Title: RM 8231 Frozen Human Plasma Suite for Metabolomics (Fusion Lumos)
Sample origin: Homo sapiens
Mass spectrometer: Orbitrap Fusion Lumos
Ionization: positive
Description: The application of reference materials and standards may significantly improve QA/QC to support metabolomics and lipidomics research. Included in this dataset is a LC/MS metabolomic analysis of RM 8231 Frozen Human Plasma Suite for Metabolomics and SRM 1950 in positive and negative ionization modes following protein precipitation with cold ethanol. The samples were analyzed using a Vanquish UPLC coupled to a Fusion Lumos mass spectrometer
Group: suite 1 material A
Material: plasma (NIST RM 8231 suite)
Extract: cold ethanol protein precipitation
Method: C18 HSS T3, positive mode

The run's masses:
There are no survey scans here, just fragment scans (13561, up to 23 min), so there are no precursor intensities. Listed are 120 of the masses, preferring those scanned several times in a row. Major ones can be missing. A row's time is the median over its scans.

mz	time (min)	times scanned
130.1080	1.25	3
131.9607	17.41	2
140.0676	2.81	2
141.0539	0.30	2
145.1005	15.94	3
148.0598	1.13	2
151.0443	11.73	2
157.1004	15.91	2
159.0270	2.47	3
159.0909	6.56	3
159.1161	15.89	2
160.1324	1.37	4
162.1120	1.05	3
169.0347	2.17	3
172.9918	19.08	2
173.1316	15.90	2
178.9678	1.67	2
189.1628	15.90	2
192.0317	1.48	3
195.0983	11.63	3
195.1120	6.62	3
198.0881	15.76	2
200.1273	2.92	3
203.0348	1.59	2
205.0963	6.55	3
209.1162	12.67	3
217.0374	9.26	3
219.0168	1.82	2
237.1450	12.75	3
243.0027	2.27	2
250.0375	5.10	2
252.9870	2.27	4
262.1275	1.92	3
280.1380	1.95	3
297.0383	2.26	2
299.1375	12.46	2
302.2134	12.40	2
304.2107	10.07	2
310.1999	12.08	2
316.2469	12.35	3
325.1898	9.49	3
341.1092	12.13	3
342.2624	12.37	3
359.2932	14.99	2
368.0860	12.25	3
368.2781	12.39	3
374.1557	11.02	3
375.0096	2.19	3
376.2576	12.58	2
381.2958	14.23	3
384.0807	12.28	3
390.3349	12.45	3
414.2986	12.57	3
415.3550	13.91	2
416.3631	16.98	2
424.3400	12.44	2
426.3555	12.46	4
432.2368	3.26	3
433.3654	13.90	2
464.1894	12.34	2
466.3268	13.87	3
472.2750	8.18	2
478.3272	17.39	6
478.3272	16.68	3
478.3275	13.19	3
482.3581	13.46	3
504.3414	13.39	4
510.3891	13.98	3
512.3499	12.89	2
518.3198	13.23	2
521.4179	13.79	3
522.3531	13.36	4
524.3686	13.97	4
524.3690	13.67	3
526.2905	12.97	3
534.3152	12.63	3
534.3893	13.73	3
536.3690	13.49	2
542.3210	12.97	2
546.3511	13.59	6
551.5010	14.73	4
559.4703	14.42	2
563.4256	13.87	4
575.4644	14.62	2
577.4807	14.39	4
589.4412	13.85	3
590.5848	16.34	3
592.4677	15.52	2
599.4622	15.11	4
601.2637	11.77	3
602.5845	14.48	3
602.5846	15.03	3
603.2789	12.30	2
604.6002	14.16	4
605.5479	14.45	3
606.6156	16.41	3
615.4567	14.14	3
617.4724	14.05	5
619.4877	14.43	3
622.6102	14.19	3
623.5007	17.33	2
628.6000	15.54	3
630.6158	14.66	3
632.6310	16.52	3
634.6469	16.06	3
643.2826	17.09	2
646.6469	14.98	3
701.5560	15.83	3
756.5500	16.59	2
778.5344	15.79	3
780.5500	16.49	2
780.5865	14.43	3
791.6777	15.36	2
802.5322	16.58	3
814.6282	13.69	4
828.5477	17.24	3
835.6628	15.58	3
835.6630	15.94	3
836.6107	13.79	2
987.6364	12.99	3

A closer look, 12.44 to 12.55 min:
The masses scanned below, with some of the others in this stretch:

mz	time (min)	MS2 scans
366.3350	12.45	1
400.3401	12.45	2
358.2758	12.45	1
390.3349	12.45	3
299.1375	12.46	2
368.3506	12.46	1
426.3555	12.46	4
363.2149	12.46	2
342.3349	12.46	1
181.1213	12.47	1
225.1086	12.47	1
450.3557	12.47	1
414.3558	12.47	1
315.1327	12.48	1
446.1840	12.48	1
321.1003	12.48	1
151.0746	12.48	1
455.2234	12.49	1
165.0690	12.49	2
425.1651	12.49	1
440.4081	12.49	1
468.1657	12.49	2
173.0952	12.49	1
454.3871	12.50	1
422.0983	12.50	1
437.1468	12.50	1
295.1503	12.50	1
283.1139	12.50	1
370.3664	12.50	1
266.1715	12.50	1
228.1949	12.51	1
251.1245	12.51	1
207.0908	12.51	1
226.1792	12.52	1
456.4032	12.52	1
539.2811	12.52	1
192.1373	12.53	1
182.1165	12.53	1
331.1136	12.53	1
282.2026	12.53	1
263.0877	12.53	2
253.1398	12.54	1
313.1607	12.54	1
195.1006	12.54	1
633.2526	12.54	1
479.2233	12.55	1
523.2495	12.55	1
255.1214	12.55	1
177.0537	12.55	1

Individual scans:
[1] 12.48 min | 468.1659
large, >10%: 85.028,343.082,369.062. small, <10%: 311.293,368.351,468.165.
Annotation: C21H27N5NaO4S+; most likely C21H27N5O4S as [M+Na]+. No structure assigned.

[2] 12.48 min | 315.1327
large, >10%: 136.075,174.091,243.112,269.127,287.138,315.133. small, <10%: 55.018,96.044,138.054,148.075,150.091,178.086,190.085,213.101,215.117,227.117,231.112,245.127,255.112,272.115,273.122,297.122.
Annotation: C17H19N2O4+; most likely C17H18N2O4 as [M+H]+. No structure assigned.
Fragment ions: 55.018 C3H3O+; 96.044 C5H6NO+; 136.075 C8H10NO+; 138.054 C7H8NO2+; 148.075 C9H10NO+; 150.091 C9H12NO+; 174.091 C11H12NO+; 178.086 C10H12NO2+; 190.085 C11H12NO2+; 213.101 C13H13N2O+; 215.117 C13H15N2O+; 227.117 C14H15N2O+ (loss of C3H4O3); 231.112 C13H15N2O2+ (loss of C4H4O2); 243.112 C14H15N2O2+ (loss of C3H4O2); 245.127 C14H17N2O2+ (loss of C3H2O2); 269.127 C16H17N2O2+ (loss of CH2O2); 273.122 C15H17N2O3+ (loss of C2H2O); 287.138 C16H19N2O3+ (loss of CO); 297.122 C17H17N2O3+ (loss of H2O); 315.133 C17H19N2O4+ (precursor)

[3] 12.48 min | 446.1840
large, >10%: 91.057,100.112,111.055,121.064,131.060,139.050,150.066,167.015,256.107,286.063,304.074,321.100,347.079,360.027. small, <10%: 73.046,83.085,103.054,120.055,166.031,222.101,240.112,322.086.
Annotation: Appears at about the same time as scan 1, and together they fit one molecule, C21H27N5O4S, as [M+Na]+ there and [M+H]+ here. So this ion is probably C21H28N5O4S+.
Fragment ions: 83.085 C6H11+; 91.057 C4H11S+; 100.112 C6H14N+; 103.054 C8H7+; 111.055 C5H7N2O+; 120.055 C6H6N3+; 121.064 C8H9O+; 131.060 C8H7N2+; 139.050 C6H7N2O2+; 150.066 C7H8N3O+; 166.031 C8H8NOS+; 167.015 C8H7O2S+; 222.101 C14H12N3+; 256.107 C14H14N3O2+; 322.086 C19H16NO2S+; 347.079 C15H15N4O4S+ (loss of C6H13N)

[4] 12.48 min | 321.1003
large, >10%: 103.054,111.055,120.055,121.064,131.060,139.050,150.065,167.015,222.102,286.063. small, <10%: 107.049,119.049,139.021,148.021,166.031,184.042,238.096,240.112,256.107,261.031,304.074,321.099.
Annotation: C14H17N4O3S+; most likely C14H16N4O3S as [M+H]+. No structure assigned.
Chance of each structure for C14H16N4O3S [M+H]+: Cc1cnc(C(=O)NCCc2ccc(S(N)(=O)=O)cc2)cn1, p=0.48; Cc1cncc(C(=O)NCCc2ccc(S(N)(=O)=O)cc2)n1, p=0.14; none of these, p=0.38
Fragment ions: 103.054 C8H7+; 107.049 C7H7O+; 111.055 C5H7N2O+; 119.049 C8H7O+; 120.055 C6H6N3+; 121.064 C8H9O+; 131.060 C8H7N2+; 139.021 C7H7OS+; 139.050 C6H7N2O2+; 148.021 C8H6NS+; 150.065 C7H8N3O+; 166.031 C8H8NOS+; 167.015 C8H7O2S+; 184.042 C8H10NO2S+; 222.102 C14H12N3+; 238.096 C14H12N3O+; 240.112 C14H14N3O+ (loss of H3NO2S); 256.107 C14H14N3O2+ (loss of H3NOS); 261.031 C12H9N2O3S+ (loss of C2H8N2); 286.063 C14H12N3O2S+ (loss of H2O + NH3); 304.074 C14H14N3O3S+ (loss of NH3); 321.099 C14H17N4O3S+ (precursor)

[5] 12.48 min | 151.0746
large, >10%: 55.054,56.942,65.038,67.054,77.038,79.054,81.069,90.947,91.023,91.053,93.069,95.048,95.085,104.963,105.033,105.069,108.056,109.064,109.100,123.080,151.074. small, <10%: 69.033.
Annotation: Ion formula C9H11O2+; adduct and structure open.
Fragment ions: 55.054 C4H7+ (loss of C5H4O2); 65.038 C5H5+ (loss of C4H6O2); 67.054 C5H7+ (loss of C4H4O2); 69.033 C4H5O+ (loss of C5H6O); 77.038 C6H5+ (loss of C3H6O2); 79.054 C6H7+ (loss of C3H4O2); 81.069 C6H9+ (loss of C3H2O2); 91.053 C7H7+ (loss of C2H4O2); 93.069 C7H9+ (loss of C2H2O2); 95.048 C6H7O+ (loss of C3H4O); 95.085 C7H11+ (loss of C2O2); 105.033 C7H5O+ (loss of C2H6O); 105.069 C8H9+ (loss of CH2O2); 108.056 C7H8O+•; 109.064 C7H9O+ (loss of C2H2O); 123.080 C8H11O+ (loss of CO); 151.074 C9H11O2+ (precursor)

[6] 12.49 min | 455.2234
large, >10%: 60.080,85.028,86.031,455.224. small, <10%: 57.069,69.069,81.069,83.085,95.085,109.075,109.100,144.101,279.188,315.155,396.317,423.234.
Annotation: Fragments with one fitting formula: 109.075 C6H9N2+, 85.028 C4H5O2+, 60.080 C3H10N+. Often a marker: 85.028 (the acylcarnitine marker); isomers are possible.

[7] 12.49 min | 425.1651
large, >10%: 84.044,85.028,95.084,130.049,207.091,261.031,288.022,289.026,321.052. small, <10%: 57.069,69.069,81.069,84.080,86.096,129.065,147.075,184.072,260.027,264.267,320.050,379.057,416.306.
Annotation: Fragments with one fitting formula: 147.075 C5H11N2O3+, 130.049 C5H8NO3+, 129.065 C5H9N2O2+, 95.084 C7H11+, 86.096 C5H12N+, 85.028 C4H5O2+, 84.080 C5H10N+, 84.044 C4H6NO+, 81.069 C6H9+, 69.069 C5H9+, 57.069 C4H9+.

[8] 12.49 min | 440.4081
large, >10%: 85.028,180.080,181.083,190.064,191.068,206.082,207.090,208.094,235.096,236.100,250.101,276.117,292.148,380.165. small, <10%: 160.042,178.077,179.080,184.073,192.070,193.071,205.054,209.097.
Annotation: Ion formula probably C27H54NO3+. A better scan would help confirm this. Much of the strong signal is not assigned to this ion.

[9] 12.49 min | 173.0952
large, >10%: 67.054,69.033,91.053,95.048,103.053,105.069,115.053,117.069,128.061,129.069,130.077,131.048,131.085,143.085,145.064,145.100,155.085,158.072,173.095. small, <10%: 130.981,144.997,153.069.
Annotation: Ion formula C12H13O+; adduct and structure open.
Fragment ions: 67.054 C5H7+; 69.033 C4H5O+; 91.053 C7H7+ (loss of C5H6O); 95.048 C6H7O+ (loss of C6H6); 103.053 C8H7+ (loss of C4H6O); 105.069 C8H9+ (loss of C4H4O); 115.053 C9H7+ (loss of C3H6O); 117.069 C9H9+ (loss of C3H4O); 128.061 C10H8+•; 129.069 C10H9+ (loss of C2H4O); 130.077 C10H10+•; 131.048 C9H7O+ (loss of C3H6); 131.085 C10H11+ (loss of C2H2O); 143.085 C11H11+ (loss of CH2O); 145.064 C10H9O+ (loss of C2H4); 145.100 C11H13+ (loss of CO); 155.085 C12H11+ (loss of H2O); 158.072 C11H10O+•; 173.095 C12H13O+ (precursor)

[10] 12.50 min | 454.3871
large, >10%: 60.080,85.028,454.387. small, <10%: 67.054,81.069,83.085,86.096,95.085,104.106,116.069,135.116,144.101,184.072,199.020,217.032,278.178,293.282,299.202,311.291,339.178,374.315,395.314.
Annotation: Level 3: CAR 20:1 | C27H51NO4 | [M+H]+.
Fragment ions: 60.080 C3H10N+; 85.028 C4H5O2+; 104.106 C5H14NO+; 395.314 C24H43O4+ (loss of C3H9N); 454.387 C27H52NO4+ (precursor)

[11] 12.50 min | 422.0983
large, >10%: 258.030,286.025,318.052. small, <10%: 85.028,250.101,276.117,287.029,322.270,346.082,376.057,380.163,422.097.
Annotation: O-Des[2-aminoethyl]-O-carboxymethyl dehydroamlodipine, CCOC(=O)c1c(COCC(=O)O)nc(C)c(C(=O)OC)c1-c1ccccc1Cl; C20H20ClNO7, [M+H]+. No standard was run.
Chance of each structure for C20H20ClNO7 [M+H]+: O-Des[2-aminoethyl]-O-carboxymethyl dehydroamlodipine, CCOC(=O)c1c(COCC(=O)O)nc(C)c(C(=O)OC)c1-c1ccccc1Cl, p=0.93; none of these, p=0.07
Fragment ions: 258.030 C14H9ClNO2+; 286.025 C15H9ClNO3+; 422.097 C20H21ClNO7+ (precursor)

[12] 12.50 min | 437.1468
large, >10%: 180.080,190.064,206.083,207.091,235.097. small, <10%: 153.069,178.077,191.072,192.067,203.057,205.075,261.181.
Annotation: Neutral formula C22H21ClN6O2 ([M+H]+); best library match Losartan carboxylic acid, SMILES c1ccc(-c2nn[nH]n2)c(-c2ccc(Cn3c(CCCC)nc(Cl)c3C(=O)O)cc2)c1.
Fragment ions: 153.069 C12H9+; 180.080 C13H10N+; 190.064 C14H8N+; 203.057 C8H12ClN2O2+ (*n1c(CCCC)nc(Cl)c1C(=O)O); 205.075 C14H9N2+; 206.083 C14H10N2+•; 207.091 C14H11N2+; 235.097 C14H11N4+ (*Cc1ccc(-c2ccccc2-c2nn[nH]n2)cc1)

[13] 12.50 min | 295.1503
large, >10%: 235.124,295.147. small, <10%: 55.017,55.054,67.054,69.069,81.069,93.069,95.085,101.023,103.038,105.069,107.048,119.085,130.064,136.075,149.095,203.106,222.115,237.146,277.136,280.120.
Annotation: Fragments with one fitting formula: 136.075 C8H10NO+, 119.085 C9H11+, 105.069 C8H9+, 103.038 C4H7O3+, 101.023 C4H5O3+, 95.085 C7H11+, 93.069 C7H9+, 81.069 C6H9+, 69.069 C5H9+, 67.054 C5H7+, 55.054 C4H7+, 55.017 C3H3O+. Often a marker: 136.075 (tyrosine immonium); isomers are possible.

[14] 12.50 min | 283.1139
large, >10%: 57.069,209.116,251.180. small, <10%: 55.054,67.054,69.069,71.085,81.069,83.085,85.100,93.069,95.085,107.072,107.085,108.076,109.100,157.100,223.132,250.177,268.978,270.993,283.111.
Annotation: Ion formula probably C12H20NaO6+. This spectrum alone may not be enough to confirm it. Much of the strong signal is not assigned to this ion.

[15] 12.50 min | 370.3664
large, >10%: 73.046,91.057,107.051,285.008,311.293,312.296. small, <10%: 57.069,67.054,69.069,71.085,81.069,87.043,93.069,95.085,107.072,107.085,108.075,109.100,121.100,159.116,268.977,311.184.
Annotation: Ion formula probably C23H48NO2+. Much of the strong signal is not assigned to this ion.

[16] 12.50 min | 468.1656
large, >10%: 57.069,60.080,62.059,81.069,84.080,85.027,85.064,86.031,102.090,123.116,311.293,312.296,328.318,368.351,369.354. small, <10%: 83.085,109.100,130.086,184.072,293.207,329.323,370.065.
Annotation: C21H27N5NaO4S+; most likely C21H27N5O4S as [M+Na]+. No structure assigned. A better scan would help confirm this.
Fragment ions: 57.069 C4H9+; 60.080 C3H10N+; 62.059 C2H8NO+; 81.069 C6H9+; 83.085 C6H11+; 84.080 C5H10N+; 85.027 C4H5O2+; 85.064 C5H9O+; 102.090 C5H12NO+; 109.100 C8H13+; 123.116 C9H15+; 130.086 C6H12NO2+

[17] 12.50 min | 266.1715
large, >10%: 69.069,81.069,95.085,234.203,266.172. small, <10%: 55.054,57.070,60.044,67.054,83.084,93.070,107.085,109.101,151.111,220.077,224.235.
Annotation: Ion formula C13H25NNaO3+; adduct and structure open. Another ion of the same compound would help confirm this.
Fragment ions: 55.054 C4H7+; 57.070 C4H9+; 60.044 C2H6NO+; 67.054 C5H7+; 69.069 C5H9+; 81.069 C6H9+; 83.084 C6H11+; 93.070 C7H9+; 95.085 C7H11+; 107.085 C8H11+; 109.101 C8H13+; 151.111 C10H15O+; 266.172 C13H25NNaO3+ (precursor)

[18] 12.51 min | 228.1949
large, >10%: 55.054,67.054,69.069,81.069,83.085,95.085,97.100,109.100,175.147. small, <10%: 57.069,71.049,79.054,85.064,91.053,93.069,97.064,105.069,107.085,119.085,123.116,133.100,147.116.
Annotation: Ion formula C13H26NO2+; adduct and structure open.
Fragment ions: 55.054 C4H7+; 57.069 C4H9+; 67.054 C5H7+; 69.069 C5H9+; 71.049 C4H7O+; 79.054 C6H7+; 81.069 C6H9+; 83.085 C6H11+; 85.064 C5H9O+; 91.053 C7H7+; 93.069 C7H9+; 95.085 C7H11+; 97.064 C6H9O+; 97.100 C7H13+; 105.069 C8H9+; 107.085 C8H11+; 109.100 C8H13+; 119.085 C9H11+; 123.116 C9H15+; 133.100 C10H13+; 175.147 C13H19+ (loss of 2 H2O + NH3)

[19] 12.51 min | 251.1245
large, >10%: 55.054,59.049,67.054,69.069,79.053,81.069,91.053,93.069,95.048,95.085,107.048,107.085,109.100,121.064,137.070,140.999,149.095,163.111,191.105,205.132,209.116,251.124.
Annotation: Ion formula probably C12H20NaO4+. This spectrum alone may not be enough to confirm it.
Fragment ions: 55.054 C4H7+; 59.049 C3H7O+; 67.054 C5H7+; 69.069 C5H9+; 79.053 C6H7+; 81.069 C6H9+; 91.053 C7H7+; 93.069 C7H9+; 95.048 C6H7O+; 95.085 C7H11+; 107.048 C7H7O+; 107.085 C8H11+; 109.100 C8H13+; 121.064 C8H9O+; 149.095 C10H13O+; 163.111 C11H15O+; 191.105 C12H15O2+; 209.116 C12H17O3+; 251.124 C12H20NaO4+ (precursor)

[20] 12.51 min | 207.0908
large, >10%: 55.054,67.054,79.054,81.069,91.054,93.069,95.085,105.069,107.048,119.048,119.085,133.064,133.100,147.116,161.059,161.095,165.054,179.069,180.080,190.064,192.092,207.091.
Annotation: Ion formula probably C14H11N2+.

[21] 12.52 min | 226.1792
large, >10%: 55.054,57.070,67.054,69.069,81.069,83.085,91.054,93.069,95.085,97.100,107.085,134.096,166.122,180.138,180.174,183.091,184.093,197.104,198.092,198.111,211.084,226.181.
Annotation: Ion formula C13H24NO2+; adduct and structure open.
Fragment ions: 55.054 C4H7+; 57.070 C4H9+; 67.054 C5H7+; 69.069 C5H9+; 81.069 C6H9+; 83.085 C6H11+; 91.054 C7H7+; 93.069 C7H9+; 95.085 C7H11+; 97.100 C7H13+; 107.085 C8H11+; 166.122 C10H16NO+ (loss of C3H8O); 180.138 C11H18NO+ (loss of C2H6O); 180.174 C12H22N+ (loss of CH2O2); 226.181 C13H24NO2+ (precursor)

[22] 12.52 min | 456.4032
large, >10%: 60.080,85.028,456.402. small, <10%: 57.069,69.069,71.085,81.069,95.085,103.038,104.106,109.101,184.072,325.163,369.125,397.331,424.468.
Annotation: Ion formula C27H54NO4+; adduct and structure open.
Fragment ions: 60.080 C3H10N+; 85.028 C4H5O2+; 103.038 C4H7O3+; 456.402 C27H54NO4+ (precursor)

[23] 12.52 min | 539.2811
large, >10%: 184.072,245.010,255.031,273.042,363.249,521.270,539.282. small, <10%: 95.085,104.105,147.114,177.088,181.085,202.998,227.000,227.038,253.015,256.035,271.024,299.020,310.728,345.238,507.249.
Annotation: Ion formula probably C26H44NaO10+. Another ion of the same compound would help confirm this.
Fragment ions: 95.085 C7H11+; 181.085 C10H13O3+; 227.038 C6H11O9+; 345.238 C20H34NaO3+; 363.249 C20H36NaO4+; 521.270 C26H42NaO9+ (loss of H2O); 539.282 C26H44NaO10+ (precursor)

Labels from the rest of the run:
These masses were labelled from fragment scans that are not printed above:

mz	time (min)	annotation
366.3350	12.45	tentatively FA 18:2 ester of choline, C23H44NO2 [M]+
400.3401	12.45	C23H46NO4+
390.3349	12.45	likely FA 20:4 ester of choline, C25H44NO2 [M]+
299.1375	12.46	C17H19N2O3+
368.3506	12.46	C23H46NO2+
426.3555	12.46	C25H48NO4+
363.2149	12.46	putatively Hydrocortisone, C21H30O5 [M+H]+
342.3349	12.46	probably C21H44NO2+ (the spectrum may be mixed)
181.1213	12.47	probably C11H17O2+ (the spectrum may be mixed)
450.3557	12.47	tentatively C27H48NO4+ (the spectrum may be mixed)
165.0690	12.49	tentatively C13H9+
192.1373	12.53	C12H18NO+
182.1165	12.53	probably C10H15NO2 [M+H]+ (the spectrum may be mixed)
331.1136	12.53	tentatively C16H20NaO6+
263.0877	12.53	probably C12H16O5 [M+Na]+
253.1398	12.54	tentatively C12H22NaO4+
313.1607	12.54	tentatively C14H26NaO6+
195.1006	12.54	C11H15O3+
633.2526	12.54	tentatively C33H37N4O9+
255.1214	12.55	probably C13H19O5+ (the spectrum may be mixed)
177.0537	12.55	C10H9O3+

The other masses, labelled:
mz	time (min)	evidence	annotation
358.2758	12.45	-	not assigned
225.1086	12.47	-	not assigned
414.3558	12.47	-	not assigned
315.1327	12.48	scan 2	probably C17H18N2O4 [M+H]+
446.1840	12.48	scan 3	probably C21H27N5O4S [M+H]+
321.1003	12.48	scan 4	probably C14H16N4O3S [M+H]+
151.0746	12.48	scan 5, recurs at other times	C9H11O2+ (perhaps background, or a peak's tail)
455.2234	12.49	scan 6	not assigned
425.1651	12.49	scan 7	not assigned
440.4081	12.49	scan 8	tentatively C27H54NO3+ (the spectrum may be mixed)
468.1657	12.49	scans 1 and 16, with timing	probably [M+Na]+ of the molecule that gives 446.1840 (C21H27N5O4S)
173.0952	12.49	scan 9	C12H13O+
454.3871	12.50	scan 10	CAR 20:1, C27H51NO4 [M+H]+
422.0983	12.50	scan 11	O-Des[2-aminoethyl]-O-carboxymethyl dehydroamlodipine, C20H20ClNO7 [M+H]+
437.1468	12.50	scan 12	putatively Losartan carboxylic acid, C22H21ClN6O2 [M+H]+
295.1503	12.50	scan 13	not assigned
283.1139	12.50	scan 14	tentatively C12H20NaO6+ (the spectrum may be mixed)
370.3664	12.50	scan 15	tentatively C23H48NO2+ (the spectrum may be mixed)
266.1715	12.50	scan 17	probably C13H25NNaO3+
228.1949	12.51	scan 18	C13H26NO2+
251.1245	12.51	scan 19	tentatively C12H20NaO4+
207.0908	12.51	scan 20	tentatively C14H11N2+
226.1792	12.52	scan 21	C13H24NO2+
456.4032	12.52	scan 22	C27H54NO4+
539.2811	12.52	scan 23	tentatively C26H44NaO10+
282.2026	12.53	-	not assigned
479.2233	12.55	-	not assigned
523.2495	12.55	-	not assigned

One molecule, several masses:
- At 12.48 min, 2 masses probably come from one molecule, C21H27N5O4S: 446.1840 [M+H]+ and 468.1657 [M+Na]+.